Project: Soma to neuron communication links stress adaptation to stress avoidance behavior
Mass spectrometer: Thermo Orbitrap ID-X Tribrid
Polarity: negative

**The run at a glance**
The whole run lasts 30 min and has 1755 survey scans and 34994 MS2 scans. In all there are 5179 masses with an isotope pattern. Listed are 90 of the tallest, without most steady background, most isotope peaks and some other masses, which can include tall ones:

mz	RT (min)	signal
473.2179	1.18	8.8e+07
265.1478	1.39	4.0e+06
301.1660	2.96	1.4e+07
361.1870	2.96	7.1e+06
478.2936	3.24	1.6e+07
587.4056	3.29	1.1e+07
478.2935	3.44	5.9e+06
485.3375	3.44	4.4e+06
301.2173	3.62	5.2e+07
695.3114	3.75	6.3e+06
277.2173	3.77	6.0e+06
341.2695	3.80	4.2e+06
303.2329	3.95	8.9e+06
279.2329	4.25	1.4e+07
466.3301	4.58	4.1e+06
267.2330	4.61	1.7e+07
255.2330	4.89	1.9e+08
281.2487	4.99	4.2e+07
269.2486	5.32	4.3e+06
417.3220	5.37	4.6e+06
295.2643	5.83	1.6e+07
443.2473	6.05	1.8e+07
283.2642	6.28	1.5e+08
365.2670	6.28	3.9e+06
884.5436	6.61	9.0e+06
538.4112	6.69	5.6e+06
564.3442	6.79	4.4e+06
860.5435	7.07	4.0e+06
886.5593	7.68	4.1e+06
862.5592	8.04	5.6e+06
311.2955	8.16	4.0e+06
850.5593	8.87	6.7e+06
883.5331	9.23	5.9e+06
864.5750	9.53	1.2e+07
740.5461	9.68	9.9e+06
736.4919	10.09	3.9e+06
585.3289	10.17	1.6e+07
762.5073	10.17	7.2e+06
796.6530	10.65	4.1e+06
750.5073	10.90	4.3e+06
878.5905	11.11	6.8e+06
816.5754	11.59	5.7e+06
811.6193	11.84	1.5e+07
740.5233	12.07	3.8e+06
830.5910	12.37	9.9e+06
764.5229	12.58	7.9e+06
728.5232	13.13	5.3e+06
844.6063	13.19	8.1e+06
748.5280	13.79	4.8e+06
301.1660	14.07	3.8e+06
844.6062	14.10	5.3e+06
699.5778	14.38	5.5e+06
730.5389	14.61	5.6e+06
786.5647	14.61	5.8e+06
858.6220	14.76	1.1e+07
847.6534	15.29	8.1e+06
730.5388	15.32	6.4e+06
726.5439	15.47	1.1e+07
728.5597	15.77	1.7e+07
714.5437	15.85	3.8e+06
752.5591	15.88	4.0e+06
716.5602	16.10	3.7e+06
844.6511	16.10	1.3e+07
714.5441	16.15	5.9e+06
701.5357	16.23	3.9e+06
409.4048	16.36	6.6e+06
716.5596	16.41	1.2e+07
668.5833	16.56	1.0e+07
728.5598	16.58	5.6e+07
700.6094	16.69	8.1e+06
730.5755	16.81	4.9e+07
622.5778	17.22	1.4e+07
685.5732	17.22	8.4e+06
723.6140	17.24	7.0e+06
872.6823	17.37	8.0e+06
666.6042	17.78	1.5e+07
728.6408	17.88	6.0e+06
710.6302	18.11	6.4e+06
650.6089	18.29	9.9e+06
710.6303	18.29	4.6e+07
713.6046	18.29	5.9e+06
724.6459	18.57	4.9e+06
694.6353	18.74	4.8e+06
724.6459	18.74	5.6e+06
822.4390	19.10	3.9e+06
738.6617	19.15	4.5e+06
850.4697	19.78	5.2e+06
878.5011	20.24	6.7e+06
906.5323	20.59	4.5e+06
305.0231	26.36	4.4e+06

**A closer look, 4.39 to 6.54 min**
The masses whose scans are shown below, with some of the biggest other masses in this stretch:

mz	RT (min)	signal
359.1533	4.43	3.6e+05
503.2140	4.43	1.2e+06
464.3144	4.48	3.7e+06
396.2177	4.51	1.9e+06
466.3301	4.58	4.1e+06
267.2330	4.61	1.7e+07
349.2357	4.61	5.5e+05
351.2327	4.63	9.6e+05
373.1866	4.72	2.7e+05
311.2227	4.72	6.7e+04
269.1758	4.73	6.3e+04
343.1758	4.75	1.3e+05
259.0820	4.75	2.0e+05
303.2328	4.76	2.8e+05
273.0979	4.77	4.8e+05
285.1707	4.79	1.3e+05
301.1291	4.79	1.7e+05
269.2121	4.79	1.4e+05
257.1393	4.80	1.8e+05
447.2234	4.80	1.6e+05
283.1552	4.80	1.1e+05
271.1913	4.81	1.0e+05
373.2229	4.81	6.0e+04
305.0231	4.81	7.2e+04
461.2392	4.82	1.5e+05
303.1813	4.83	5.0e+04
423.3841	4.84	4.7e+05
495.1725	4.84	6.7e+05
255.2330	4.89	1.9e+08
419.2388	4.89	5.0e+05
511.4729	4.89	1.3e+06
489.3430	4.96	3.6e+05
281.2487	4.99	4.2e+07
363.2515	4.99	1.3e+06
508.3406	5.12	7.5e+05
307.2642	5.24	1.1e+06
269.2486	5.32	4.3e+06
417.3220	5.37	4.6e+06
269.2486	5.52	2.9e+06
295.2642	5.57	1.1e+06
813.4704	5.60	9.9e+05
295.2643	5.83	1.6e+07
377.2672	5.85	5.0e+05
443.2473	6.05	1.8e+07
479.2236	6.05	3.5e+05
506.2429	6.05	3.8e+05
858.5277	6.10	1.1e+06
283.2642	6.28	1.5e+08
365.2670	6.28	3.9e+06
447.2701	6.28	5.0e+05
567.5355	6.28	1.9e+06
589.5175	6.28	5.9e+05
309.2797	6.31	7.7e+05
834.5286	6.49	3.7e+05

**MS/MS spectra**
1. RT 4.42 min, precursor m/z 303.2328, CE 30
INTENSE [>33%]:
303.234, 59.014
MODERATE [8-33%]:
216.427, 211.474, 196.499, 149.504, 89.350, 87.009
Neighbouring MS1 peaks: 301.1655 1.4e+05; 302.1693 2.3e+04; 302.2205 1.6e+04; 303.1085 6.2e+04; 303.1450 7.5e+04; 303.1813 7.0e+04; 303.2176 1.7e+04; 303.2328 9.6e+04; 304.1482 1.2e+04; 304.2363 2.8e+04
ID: The ion is C20H31O2-. A better scan would help confirm this. The spectrum may be mixed.

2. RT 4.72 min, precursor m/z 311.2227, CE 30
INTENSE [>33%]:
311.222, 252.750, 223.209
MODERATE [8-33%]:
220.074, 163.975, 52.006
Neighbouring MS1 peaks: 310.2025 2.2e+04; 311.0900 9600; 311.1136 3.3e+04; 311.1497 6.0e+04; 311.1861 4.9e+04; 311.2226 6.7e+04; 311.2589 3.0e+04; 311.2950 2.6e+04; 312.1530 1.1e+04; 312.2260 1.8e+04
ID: Tentative composition C18H31O4-. A better scan would help confirm this. The spectrum may be mixed.

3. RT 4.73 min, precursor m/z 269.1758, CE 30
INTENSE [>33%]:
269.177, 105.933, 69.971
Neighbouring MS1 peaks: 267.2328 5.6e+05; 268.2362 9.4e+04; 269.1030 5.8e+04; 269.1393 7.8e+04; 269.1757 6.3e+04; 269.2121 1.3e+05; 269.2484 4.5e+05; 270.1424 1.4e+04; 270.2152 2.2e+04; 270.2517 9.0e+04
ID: Tentative composition C15H25O4-. A better scan would help confirm this. The spectrum may be mixed.

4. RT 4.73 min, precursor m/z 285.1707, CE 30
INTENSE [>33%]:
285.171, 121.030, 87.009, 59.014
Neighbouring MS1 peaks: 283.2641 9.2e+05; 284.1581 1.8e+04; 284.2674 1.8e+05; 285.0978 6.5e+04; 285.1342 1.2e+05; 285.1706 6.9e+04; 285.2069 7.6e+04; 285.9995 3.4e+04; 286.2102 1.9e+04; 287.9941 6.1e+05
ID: Tentative composition C15H25O5-. The spectrum may be mixed.

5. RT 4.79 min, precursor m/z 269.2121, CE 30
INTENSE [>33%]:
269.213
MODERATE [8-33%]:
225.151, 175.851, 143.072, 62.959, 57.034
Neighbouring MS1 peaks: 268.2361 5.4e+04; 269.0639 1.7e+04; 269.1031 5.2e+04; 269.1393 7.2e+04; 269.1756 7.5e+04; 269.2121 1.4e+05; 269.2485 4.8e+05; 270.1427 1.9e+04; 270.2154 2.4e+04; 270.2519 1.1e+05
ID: The ion is C16H29O3-.

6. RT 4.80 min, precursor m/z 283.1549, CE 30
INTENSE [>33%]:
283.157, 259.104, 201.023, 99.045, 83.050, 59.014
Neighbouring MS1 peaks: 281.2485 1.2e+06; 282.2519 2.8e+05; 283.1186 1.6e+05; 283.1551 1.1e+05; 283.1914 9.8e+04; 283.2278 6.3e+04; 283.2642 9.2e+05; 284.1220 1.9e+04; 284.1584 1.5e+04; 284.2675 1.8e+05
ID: The ion is C15H23O5-.

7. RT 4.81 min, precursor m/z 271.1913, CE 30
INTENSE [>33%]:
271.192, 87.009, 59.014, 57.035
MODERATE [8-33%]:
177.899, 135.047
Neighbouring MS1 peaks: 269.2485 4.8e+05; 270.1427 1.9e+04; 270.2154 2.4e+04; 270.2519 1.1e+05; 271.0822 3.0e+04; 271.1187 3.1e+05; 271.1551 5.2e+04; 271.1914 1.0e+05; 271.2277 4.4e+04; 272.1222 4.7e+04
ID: The ion is C15H27O4-.

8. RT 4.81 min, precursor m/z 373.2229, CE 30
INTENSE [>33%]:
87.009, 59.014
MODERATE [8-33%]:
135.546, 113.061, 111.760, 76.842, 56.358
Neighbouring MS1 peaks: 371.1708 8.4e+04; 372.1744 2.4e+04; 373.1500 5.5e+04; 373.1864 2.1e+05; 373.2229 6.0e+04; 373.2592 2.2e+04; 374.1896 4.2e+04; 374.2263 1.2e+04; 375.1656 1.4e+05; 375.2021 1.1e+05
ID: The ion is C19H33O7-. The spectrum may be mixed.

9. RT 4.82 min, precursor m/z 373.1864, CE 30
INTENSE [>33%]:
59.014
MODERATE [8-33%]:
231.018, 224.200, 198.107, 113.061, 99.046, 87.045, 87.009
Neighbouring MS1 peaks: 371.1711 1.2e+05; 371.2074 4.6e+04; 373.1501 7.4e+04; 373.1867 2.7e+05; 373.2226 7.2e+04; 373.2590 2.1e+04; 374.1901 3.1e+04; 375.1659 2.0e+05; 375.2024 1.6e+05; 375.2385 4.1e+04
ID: The ion is C18H29O8-.

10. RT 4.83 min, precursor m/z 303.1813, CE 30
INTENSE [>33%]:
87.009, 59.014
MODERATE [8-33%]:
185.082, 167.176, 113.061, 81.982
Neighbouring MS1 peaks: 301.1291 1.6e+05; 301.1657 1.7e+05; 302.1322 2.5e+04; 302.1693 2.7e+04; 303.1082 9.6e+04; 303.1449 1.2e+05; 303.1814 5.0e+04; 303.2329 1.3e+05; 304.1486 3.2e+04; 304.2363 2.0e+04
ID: The ion is C15H27O6-.

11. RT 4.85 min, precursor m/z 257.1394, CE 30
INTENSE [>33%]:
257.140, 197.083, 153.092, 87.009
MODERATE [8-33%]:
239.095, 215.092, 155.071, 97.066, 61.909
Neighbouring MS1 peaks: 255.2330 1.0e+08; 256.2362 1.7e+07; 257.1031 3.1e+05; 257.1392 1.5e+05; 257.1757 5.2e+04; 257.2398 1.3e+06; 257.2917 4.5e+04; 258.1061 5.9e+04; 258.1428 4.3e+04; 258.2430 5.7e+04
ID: The ion is C13H21O5-.

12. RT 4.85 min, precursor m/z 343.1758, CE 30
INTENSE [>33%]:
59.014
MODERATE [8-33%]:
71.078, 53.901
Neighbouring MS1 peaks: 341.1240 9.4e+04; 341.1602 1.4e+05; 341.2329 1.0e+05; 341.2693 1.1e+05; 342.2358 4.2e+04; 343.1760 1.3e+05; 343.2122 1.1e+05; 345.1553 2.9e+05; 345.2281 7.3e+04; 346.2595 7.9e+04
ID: The ion is C17H27O7-.

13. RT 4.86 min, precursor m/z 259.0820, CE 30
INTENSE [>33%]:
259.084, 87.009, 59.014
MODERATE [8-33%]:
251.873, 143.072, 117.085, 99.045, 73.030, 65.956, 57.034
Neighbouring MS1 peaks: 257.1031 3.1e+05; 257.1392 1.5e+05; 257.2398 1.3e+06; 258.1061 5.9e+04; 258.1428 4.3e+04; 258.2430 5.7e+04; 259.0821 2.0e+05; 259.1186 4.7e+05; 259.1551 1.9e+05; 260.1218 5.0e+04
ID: The ion is C11H15O7-.

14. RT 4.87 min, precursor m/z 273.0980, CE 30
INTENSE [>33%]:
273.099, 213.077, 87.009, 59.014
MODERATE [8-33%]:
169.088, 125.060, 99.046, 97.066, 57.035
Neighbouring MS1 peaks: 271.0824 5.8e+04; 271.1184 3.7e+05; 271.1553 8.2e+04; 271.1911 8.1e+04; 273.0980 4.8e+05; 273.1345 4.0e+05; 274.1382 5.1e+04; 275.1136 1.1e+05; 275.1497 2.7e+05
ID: The ion is C12H17O7-.

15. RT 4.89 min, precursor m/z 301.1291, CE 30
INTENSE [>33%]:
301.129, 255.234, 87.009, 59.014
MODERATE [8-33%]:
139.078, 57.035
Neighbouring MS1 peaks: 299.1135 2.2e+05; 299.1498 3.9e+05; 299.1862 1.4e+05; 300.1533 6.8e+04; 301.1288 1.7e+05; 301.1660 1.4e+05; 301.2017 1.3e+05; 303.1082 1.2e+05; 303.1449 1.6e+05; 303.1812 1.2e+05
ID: The ion is C14H21O7-.

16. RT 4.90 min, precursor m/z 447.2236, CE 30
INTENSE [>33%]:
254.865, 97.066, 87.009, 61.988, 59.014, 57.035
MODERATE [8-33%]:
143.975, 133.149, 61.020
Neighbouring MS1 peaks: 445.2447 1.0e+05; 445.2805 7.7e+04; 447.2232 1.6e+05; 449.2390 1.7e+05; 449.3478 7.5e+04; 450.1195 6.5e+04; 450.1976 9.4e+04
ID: The ion is C21H35O10-.

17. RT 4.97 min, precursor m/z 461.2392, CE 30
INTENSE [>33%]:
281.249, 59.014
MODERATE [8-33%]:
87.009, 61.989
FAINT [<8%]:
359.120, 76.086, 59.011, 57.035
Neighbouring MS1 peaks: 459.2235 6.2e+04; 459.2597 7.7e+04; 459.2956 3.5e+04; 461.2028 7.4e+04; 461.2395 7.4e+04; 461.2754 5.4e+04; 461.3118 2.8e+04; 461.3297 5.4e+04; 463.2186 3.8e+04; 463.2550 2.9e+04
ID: Tentative composition C22H37O10-. This ion alone may not settle the call. The spectrum may be mixed.

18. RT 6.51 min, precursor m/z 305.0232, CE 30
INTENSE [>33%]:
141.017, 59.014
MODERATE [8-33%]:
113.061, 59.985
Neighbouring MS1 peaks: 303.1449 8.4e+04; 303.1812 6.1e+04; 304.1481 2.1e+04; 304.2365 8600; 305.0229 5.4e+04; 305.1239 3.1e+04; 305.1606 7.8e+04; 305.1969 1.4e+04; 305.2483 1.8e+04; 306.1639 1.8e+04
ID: Likely salt cluster ion: C8H12O8Na3-. The spectrum may be mixed.

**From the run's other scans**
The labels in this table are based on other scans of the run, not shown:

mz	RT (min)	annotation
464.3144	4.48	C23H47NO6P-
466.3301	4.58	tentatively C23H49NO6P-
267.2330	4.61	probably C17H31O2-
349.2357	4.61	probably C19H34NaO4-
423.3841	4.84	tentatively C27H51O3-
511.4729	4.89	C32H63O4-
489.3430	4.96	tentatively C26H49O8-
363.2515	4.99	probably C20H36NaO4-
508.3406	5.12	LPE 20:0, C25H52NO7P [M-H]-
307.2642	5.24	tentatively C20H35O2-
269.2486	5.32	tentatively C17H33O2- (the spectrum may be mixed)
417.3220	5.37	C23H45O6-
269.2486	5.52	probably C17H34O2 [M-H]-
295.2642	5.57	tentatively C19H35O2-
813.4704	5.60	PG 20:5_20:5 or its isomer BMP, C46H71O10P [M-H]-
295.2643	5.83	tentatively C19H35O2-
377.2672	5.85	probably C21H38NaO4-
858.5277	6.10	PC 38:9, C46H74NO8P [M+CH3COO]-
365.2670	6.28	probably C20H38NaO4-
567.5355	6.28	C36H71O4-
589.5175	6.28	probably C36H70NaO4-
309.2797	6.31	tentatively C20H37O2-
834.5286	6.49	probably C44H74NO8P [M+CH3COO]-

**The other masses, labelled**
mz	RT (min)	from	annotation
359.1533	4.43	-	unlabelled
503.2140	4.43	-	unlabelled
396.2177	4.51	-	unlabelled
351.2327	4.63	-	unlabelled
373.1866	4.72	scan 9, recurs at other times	C18H29O8- (perhaps background, or a peak's tail)
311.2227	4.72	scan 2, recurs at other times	tentatively C18H31O4- (the spectrum may be mixed) (perhaps background, or a peak's tail)
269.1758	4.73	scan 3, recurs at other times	tentatively C15H25O4- (the spectrum may be mixed) (perhaps background, or a peak's tail)
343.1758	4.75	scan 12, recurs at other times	C17H27O7- (perhaps background, or a peak's tail)
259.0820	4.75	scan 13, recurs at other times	C11H15O7- (perhaps background, or a peak's tail)
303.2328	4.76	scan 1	probably C20H31O2- (the spectrum may be mixed)
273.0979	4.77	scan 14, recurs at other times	C12H17O7- (perhaps background, or a peak's tail)
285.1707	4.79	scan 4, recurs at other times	tentatively C15H25O5- (the spectrum may be mixed) (perhaps background, or a peak's tail)
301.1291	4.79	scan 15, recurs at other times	C14H21O7- (perhaps background, or a peak's tail)
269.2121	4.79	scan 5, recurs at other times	C16H29O3- (perhaps background, or a peak's tail)
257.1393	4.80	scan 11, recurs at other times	C13H21O5- (perhaps background, or a peak's tail)
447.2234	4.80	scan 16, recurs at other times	C21H35O10- (perhaps background, or a peak's tail)
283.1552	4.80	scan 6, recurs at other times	C15H23O5- (perhaps background, or a peak's tail)
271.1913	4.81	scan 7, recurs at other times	C15H27O4- (perhaps background, or a peak's tail)
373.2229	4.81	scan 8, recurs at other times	C19H33O7- (the spectrum may be mixed) (perhaps background, or a peak's tail)
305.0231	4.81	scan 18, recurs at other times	probably a salt cluster ion (perhaps background, or a peak's tail)
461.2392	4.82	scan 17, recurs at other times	tentatively C22H37O10- (the spectrum may be mixed) (perhaps background, or a peak's tail)
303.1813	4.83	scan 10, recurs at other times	C15H27O6- (perhaps background, or a peak's tail)
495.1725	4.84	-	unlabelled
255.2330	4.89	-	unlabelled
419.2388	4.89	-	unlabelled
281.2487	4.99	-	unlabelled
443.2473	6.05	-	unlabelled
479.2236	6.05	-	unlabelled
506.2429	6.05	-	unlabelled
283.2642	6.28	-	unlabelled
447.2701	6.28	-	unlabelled